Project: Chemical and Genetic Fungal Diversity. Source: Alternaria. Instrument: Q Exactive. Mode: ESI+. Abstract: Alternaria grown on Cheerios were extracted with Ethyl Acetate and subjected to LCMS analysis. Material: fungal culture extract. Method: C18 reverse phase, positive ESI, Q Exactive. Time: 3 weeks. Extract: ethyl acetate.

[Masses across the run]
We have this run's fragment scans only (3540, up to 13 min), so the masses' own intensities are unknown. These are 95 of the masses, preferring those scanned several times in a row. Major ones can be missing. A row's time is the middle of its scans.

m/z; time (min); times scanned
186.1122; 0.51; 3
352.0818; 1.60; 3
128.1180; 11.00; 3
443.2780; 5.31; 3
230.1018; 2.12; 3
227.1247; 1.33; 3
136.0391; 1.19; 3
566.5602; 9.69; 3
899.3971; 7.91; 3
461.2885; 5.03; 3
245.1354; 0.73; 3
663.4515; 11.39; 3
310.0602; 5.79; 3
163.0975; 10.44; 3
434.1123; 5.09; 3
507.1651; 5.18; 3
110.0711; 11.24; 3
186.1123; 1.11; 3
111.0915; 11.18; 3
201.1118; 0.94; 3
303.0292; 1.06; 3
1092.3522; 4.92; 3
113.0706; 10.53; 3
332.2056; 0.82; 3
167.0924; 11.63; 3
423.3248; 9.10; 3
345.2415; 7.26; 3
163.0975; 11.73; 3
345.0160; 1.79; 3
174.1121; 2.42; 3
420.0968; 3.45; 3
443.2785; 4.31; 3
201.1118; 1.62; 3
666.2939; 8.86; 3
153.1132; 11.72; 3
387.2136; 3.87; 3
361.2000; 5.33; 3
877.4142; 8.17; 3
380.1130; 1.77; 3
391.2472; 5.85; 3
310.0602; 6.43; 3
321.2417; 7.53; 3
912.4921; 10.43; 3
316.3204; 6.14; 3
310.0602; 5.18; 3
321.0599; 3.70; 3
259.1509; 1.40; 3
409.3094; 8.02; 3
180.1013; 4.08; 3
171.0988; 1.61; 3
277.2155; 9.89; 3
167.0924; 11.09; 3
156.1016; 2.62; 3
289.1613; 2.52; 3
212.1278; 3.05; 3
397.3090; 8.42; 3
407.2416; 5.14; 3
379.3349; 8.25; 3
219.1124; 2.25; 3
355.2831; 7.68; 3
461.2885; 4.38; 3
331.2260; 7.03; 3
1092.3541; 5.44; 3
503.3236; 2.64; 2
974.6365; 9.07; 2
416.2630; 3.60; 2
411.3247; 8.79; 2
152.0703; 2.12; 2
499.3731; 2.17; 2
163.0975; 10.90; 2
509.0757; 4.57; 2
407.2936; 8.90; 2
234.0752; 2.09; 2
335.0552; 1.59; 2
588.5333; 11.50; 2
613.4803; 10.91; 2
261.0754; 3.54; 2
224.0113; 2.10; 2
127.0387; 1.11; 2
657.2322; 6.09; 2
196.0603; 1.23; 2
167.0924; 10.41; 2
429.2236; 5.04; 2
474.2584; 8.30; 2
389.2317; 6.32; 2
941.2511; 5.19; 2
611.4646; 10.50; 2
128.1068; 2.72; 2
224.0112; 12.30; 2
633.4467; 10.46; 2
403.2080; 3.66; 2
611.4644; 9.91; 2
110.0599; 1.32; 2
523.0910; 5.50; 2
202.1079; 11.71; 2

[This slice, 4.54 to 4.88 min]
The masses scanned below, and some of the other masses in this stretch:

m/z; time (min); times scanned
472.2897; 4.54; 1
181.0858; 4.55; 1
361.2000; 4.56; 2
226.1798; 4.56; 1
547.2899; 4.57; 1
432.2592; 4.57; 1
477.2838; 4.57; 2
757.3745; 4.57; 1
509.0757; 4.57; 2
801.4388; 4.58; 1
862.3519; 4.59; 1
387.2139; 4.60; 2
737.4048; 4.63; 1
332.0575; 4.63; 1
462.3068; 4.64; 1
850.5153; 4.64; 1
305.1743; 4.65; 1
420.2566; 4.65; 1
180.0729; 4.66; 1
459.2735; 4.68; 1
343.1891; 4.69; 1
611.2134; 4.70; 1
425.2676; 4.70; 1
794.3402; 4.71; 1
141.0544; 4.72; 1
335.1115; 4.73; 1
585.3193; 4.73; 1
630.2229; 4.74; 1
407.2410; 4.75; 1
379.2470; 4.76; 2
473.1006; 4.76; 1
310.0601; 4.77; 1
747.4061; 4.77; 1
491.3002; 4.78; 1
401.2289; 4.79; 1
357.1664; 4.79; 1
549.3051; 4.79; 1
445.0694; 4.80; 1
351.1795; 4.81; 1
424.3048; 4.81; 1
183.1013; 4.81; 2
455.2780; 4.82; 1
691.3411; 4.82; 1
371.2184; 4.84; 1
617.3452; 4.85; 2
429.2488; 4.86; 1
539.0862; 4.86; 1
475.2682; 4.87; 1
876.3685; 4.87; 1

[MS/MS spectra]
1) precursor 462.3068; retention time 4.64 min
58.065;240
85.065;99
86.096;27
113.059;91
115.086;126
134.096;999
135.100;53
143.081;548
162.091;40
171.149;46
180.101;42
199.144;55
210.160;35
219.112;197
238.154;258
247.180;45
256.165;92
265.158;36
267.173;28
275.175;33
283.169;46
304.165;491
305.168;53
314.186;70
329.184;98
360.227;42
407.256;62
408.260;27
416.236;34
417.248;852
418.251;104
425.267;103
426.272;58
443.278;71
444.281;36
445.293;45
Ranked ion formulas (unconfirmed): C24H40N5O4+, score 0.27. Mass differences fit C2H7N to 417.248. By mass alone: 143.081 C6H11N2O2+, 134.096 C9H12N+, 115.086 C5H11N2O+, 113.059 C6H9O2+, 85.065 C5H9O+, 58.065 C3H8N+.

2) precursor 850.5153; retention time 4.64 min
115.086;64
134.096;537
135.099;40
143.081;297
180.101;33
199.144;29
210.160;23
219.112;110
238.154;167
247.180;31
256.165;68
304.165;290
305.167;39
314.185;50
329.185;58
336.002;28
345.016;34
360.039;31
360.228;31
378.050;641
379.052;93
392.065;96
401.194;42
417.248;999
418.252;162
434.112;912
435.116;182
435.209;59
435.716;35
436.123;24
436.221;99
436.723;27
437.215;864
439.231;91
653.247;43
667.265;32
Ion C44H68N9O8+, likely [2M+NH4]+ of C22H32N4O4; structure open. Another ion of the same compound would help confirm this.
Assigned peaks: 436.221 C25H30N3O4+; 434.112 C26H16N3O4+; 329.185 C19H25N2O3+; 314.185 C18H24N3O2+; 304.165 C16H22N3O3+; 256.165 C12H22N3O3+; 238.154 C12H20N3O2+; 219.112 C12H15N2O2+; 143.081 C6H11N2O2+; 134.096 C9H12N+; 115.086 C5H11N2O+

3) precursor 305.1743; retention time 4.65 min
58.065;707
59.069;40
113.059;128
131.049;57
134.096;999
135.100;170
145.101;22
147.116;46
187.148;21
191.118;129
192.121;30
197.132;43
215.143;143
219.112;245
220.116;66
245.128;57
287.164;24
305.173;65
Composition C18H25O4+; not identified further. This scan alone may not settle the call. Some main peaks are unassigned, so the spectrum may be mixed.

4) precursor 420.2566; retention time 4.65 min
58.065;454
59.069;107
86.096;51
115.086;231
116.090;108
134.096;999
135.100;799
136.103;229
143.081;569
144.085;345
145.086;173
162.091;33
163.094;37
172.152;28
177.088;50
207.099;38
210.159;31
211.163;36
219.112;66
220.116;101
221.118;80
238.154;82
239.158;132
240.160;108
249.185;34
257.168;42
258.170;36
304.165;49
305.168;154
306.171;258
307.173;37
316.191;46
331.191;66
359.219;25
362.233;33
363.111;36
By mass alone: 145.086 C7H13O3+, 143.081 C6H11N2O2+, 134.096 C9H12N+, 115.086 C5H11N2O+, 86.096 C5H12N+, 58.065 C3H8N+.

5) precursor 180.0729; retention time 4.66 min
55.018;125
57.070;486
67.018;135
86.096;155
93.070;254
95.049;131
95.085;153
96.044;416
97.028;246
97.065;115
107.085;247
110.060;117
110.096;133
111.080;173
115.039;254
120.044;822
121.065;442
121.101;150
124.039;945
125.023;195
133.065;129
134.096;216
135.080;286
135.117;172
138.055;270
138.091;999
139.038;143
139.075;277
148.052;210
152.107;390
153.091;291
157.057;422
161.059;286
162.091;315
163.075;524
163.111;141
By mass alone: 134.096 C9H12N+, 110.060 C6H8NO+, 107.085 C8H11+, 97.028 C5H5O2+, 96.044 C5H6NO+, 67.018 C4H3O+, 57.070 C4H9+, 55.018 C3H3O+.

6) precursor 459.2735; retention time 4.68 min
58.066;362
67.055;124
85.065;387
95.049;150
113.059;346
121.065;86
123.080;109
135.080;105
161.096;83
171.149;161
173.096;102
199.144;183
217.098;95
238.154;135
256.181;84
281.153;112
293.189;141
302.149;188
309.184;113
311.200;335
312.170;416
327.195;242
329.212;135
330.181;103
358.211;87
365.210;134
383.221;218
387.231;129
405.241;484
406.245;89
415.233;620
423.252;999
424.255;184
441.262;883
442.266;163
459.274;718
Composition C27H39O6+; not identified further. This scan alone may not settle the call.
Assigned peaks: 459.274 C27H39O6+ precursor; 441.262 C27H37O5+ (H2O lost); 423.252 C27H35O4+ (2 H2O lost); 405.241 C27H33O3+ (3 H2O lost); 387.231 C27H31O2+; 383.221 C24H31O4+ (C3H8O2 lost); 365.210 C24H29O3+; 330.181 C20H26O4+•; 327.195 C21H27O3+; 311.200 C21H27O2+; 309.184 C21H25O2+; 293.189 C21H25O+; 281.153 C19H21O2+; 173.096 C12H13O+; 161.096 C11H13O+; 135.080 C9H11O+; 123.080 C8H11O+; 121.065 C8H9O+; 113.059 C6H9O2+; 95.049 C6H7O+; 85.065 C5H9O+; 67.055 C5H7+

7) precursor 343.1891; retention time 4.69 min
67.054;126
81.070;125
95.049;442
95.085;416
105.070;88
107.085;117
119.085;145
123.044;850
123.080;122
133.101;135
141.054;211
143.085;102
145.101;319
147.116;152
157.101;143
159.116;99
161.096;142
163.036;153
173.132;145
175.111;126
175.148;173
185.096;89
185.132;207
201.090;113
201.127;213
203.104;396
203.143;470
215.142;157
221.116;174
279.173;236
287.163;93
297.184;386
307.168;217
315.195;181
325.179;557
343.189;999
Composition C21H27O4+; not identified further.
Assigned peaks: 343.189 C21H27O4+ precursor; 325.179 C21H25O3+ (H2O lost); 315.195 C20H27O3+ (CO lost); 307.168 C21H23O2+ (2 H2O lost); 297.184 C20H25O2+ (CH2O2 lost); 287.163 C18H23O3+ (C3H4O lost); 279.173 C20H23O+ (CH2O2 + H2O lost); 221.116 C13H17O3+; 215.142 C15H19O+; 203.143 C14H19O+; 201.127 C14H17O+; 201.090 C13H13O2+; 185.132 C14H17+; 185.096 C13H13O+; 175.148 C13H19+; 175.111 C12H15O+; 173.132 C13H17+; 161.096 C11H13O+; 159.116 C12H15+; 157.101 C12H13+; 147.116 C11H15+; 145.101 C11H13+; 143.085 C11H11+; 141.054 C7H9O3+; 133.101 C10H13+; 123.080 C8H11O+; 123.044 C7H7O2+; 119.085 C9H11+; 107.085 C8H11+; 105.070 C8H9+; 95.085 C7H11+; 95.049 C6H7O+; 81.070 C6H9+; 67.054 C5H7+

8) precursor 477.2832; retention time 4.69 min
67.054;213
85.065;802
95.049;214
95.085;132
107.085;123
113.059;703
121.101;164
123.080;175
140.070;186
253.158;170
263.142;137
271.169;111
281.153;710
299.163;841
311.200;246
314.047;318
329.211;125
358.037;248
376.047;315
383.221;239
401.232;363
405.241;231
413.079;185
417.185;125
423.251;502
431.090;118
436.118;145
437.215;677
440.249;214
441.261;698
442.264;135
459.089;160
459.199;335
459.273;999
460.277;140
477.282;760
Ion C27H41O7+, likely [M+H]+ of C27H40O7; structure open.
Assigned peaks: 477.282 C27H41O7+ precursor; 459.273 C27H39O6+ (H2O lost); 441.261 C27H37O5+ (2 H2O lost); 423.251 C27H35O4+ (3 H2O lost); 405.241 C27H33O3+; 401.232 C24H33O5+ (C3H8O2 lost); 383.221 C24H31O4+; 329.211 C21H29O3+; 311.200 C21H27O2+; 299.163 C19H23O3+; 271.169 C18H23O2+; 253.158 C18H21O+; 123.080 C8H11O+; 121.101 C9H13+; 113.059 C6H9O2+; 107.085 C8H11+; 95.085 C7H11+; 95.049 C6H7O+; 85.065 C5H9O+; 67.054 C5H7+

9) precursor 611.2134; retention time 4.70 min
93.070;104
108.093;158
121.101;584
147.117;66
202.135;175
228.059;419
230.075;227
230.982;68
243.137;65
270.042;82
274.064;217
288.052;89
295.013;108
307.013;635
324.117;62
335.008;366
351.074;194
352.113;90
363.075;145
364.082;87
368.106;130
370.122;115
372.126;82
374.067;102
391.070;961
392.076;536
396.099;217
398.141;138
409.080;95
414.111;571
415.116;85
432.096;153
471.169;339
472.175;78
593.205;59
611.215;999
By mass alone: 147.117 C11H15+, 121.101 C9H13+, 93.070 C7H9+.

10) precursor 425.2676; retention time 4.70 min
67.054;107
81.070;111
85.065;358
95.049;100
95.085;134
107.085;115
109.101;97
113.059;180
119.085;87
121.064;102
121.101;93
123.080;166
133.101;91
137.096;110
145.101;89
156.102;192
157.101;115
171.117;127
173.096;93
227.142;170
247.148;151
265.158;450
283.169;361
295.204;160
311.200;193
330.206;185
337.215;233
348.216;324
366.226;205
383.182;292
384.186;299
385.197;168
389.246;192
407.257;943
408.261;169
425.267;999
Composition C27H37O4+; not identified further.
Assigned peaks: 425.267 C27H37O4+ precursor; 407.257 C27H35O3+ (H2O lost); 389.246 C27H33O2+ (2 H2O lost); 337.215 C23H29O2+ (C4H8O2 lost); 311.200 C21H27O2+; 295.204 C21H27O+; 283.169 C19H23O2+; 265.158 C19H21O+; 247.148 C19H19+; 227.142 C16H19O+; 173.096 C12H13O+; 171.117 C13H15+; 157.101 C12H13+; 145.101 C11H13+; 137.096 C9H13O+; 133.101 C10H13+; 123.080 C8H11O+; 121.101 C9H13+; 121.064 C8H9O+; 119.085 C9H11+; 113.059 C6H9O2+; 109.101 C8H13+; 107.085 C8H11+; 95.085 C7H11+; 95.049 C6H7O+; 85.065 C5H9O+; 81.070 C6H9+; 67.054 C5H7+

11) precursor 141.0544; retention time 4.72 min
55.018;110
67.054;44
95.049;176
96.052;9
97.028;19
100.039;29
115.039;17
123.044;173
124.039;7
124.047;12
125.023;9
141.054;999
Composition C7H9O3+; not identified further.
Assigned peaks: 141.054 C7H9O3+ precursor; 125.023 C6H5O3+ (CH4 lost); 123.044 C7H7O2+ (H2O lost); 115.039 C5H7O3+ (C2H2 lost); 97.028 C5H5O2+ (C2H4O lost); 95.049 C6H7O+ (CH2O2 lost); 67.054 C5H7+ (C2H2O3 lost); 55.018 C3H3O+ (C4H6O2 lost)

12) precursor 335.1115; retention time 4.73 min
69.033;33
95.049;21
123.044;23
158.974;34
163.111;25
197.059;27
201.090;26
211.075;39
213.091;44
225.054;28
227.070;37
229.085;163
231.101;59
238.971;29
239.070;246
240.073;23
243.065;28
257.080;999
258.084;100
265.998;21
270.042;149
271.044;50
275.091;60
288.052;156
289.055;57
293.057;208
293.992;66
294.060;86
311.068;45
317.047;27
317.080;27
Ion C17H19O7+, likely [M+H]+ of C17H18O7; structure open.
Assigned peaks: 275.091 C15H15O5+ (C2H4O2 lost); 257.080 C15H13O4+ (C2H6O3 lost); 239.070 C15H11O3+; 231.101 C14H15O3+; 229.085 C14H13O3+; 213.091 C14H13O2+

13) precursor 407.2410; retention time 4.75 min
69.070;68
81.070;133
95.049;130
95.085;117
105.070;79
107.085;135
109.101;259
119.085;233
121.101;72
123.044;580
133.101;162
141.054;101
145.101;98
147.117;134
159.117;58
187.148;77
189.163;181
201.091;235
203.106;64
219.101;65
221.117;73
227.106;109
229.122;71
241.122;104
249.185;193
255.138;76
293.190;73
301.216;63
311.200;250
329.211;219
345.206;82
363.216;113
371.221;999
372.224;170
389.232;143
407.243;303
Ion C23H35O6+, likely [M+H]+ of C23H34O6; structure open.
Assigned peaks: 407.243 C23H35O6+ precursor; 389.232 C23H33O5+ (H2O lost); 371.221 C23H31O4+ (2 H2O lost); 363.216 C21H31O5+ (C2H4O lost); 345.206 C21H29O4+ (C2H6O2 lost); 329.211 C21H29O3+ (C2H6O3 lost); 311.200 C21H27O2+; 301.216 C20H29O2+; 293.190 C21H25O+; 249.185 C16H25O2+; 229.122 C15H17O2+; 221.117 C13H17O3+; 219.101 C13H15O3+; 203.106 C13H15O2+; 201.091 C13H13O2+; 189.163 C14H21+; 187.148 C14H19+; 159.117 C12H15+; 147.117 C11H15+; 145.101 C11H13+; 141.054 C7H9O3+; 133.101 C10H13+; 123.044 C7H7O2+; 121.101 C9H13+; 119.085 C9H11+; 109.101 C8H13+; 107.085 C8H11+; 105.070 C8H9+; 95.085 C7H11+; 95.049 C6H7O+; 81.070 C6H9+; 69.070 C5H9+

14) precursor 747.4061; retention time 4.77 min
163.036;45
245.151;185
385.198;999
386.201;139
Composition C42H60NaO10+; not identified further.
Assigned peaks: 385.198 C21H30NaO5+; 245.151 C14H22NaO2+; 163.036 C7H8NaO3+

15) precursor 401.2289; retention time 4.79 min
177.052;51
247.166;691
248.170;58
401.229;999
Ion C22H34NaO5+, likely [M+Na]+ of C22H34O5; structure open.
Ranked candidates for C22H34O5 [M+Na]+: Tricycloalternarene 7b, COC1CCC2=C(CC3C(C(C)CCC(O)C(C)(C)O)=CCC3(C)O2)C1=O (0.09); Tricycloalternarene 7a, COC1CCC(=O)C2=C1OC1(C)CC=C(C(C)CCC(O)C(C)(C)O)C1C2 (0.07); other (0.84)
Assigned peaks: 401.229 C22H34NaO5+ precursor; 247.166 C14H24NaO2+; 177.052 C8H10NaO3+

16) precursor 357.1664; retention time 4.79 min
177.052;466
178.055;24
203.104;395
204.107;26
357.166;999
Ion C19H26NaO5+, likely [M+Na]+ of C19H26O5; structure open.
Assigned peaks: 357.166 C19H26NaO5+ precursor; 203.104 C11H16NaO2+; 177.052 C8H10NaO3+

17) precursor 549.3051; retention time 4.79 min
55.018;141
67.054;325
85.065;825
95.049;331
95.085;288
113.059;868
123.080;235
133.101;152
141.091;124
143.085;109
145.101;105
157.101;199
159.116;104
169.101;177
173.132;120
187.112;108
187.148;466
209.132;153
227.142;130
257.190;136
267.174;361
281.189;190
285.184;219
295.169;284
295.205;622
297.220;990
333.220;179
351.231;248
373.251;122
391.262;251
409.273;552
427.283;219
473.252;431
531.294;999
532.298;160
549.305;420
Composition C30H45O9+; not identified further. Class: Steroids and steroid derivatives.
Assigned peaks: 549.305 C30H45O9+ precursor; 531.294 C30H43O8+ (H2O lost); 473.252 C27H37O7+ (C3H8O2 lost); 427.283 C27H39O4+; 409.273 C27H37O3+; 391.262 C27H35O2+; 373.251 C27H33O+; 351.231 C24H31O2+; 297.220 C21H29O+; 295.205 C21H27O+; 295.169 C20H23O2+; 285.184 C19H25O2+; 281.189 C20H25O+; 267.174 C19H23O+; 257.190 C18H25O+; 227.142 C16H19O+; 209.132 C16H17+; 187.148 C14H19+; 187.112 C13H15O+; 173.132 C13H17+; 169.101 C13H13+; 159.116 C12H15+; 157.101 C12H13+; 145.101 C11H13+; 143.085 C11H11+; 141.091 C8H13O2+; 133.101 C10H13+; 123.080 C8H11O+; 113.059 C6H9O2+; 95.085 C7H11+; 95.049 C6H7O+; 85.065 C5H9O+; 67.054 C5H7+; 55.018 C3H3O+

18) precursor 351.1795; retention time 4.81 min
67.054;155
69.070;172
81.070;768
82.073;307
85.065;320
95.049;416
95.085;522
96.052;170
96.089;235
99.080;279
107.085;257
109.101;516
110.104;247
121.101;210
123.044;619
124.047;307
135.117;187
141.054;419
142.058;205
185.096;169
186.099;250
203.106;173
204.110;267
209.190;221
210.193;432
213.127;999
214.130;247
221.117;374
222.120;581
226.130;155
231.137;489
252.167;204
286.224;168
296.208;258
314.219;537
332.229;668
Ion C19H27O6+, likely [M+H]+ of C19H26O6; structure open.
Assigned peaks: 231.137 C15H19O2+; 221.117 C13H17O3+; 213.127 C15H17O+; 203.106 C13H15O2+; 185.096 C13H13O+; 141.054 C7H9O3+; 135.117 C10H15+; 123.044 C7H7O2+; 121.101 C9H13+; 109.101 C8H13+; 107.085 C8H11+; 99.080 C6H11O+; 95.085 C7H11+; 95.049 C6H7O+; 85.065 C5H9O+; 81.070 C6H9+; 69.070 C5H9+; 67.054 C5H7+

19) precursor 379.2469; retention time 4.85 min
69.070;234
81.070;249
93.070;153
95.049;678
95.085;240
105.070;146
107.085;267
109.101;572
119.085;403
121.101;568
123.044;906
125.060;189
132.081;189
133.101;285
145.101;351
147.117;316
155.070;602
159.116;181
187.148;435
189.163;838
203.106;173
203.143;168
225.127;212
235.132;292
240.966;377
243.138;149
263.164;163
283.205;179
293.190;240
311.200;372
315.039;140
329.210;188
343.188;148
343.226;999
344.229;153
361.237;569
Appears at about the same time as scan 15, and the two masses fit one molecule, C22H34O5, as [M+Na]+ there and [M+H]+ here. That would make the ion C22H35O5+.
Assigned peaks: 361.237 C22H33O4+ (H2O lost); 343.226 C22H31O3+ (2 H2O lost); 329.210 C21H29O3+; 311.200 C21H27O2+; 293.190 C21H25O+; 283.205 C20H27O+; 263.164 C16H23O3+; 235.132 C14H19O3+; 203.143 C14H19O+; 203.106 C13H15O2+; 189.163 C14H21+; 187.148 C14H19+; 159.116 C12H15+; 155.070 C8H11O3+; 147.117 C11H15+; 145.101 C11H13+; 133.101 C10H13+; 125.060 C7H9O2+; 123.044 C7H7O2+; 121.101 C9H13+; 119.085 C9H11+; 109.101 C8H13+; 107.085 C8H11+; 105.070 C8H9+; 95.085 C7H11+; 95.049 C6H7O+; 93.070 C7H9+; 81.070 C6H9+; 69.070 C5H9+

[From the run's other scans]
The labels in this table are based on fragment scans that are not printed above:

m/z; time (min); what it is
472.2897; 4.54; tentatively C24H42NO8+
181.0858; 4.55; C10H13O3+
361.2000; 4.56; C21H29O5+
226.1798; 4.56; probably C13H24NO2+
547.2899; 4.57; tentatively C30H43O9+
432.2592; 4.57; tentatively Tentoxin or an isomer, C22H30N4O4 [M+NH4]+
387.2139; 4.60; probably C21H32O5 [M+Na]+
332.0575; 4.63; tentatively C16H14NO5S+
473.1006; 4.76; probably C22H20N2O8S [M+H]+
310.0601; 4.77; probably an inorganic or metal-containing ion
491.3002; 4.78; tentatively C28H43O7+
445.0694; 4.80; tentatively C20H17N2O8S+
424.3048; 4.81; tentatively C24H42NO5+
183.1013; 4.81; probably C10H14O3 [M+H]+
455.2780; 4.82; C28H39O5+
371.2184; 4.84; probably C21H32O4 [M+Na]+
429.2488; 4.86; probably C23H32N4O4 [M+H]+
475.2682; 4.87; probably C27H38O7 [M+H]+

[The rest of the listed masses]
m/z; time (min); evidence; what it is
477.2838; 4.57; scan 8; probably C27H40O7 [M+H]+
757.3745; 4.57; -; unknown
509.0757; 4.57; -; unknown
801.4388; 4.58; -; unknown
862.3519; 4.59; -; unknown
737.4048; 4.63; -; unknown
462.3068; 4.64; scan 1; unknown
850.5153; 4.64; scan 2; probably C22H32N4O4 [2M+NH4]+
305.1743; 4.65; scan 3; probably C18H25O4+ (the spectrum may be mixed)
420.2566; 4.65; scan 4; unknown
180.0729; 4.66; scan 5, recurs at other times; unknown (perhaps background, or a peak's tail)
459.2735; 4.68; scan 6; probably C27H39O6+
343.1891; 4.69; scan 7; C21H27O4+
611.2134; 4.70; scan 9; unknown
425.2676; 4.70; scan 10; C27H37O4+
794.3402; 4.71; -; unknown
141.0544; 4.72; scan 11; C7H9O3+
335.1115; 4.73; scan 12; probably C17H18O7 [M+H]+
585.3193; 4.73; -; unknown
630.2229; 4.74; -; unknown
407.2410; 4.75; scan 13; probably C23H34O6 [M+H]+
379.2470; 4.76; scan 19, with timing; probably [M+H]+ of the molecule that gives 401.2289 (C22H34O5)
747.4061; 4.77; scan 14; C42H60NaO10+
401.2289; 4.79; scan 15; probably C22H34O5 [M+Na]+
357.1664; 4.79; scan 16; probably C19H26O5 [M+Na]+
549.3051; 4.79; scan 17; C30H45O9+
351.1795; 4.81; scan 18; probably C19H26O6 [M+H]+
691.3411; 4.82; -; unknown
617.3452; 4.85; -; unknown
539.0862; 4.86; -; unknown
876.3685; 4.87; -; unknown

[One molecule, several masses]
- At 4.79 min, 2 masses probably come from one molecule, C22H34O5: 401.2289 [M+Na]+ and 379.2470 [M+H]+.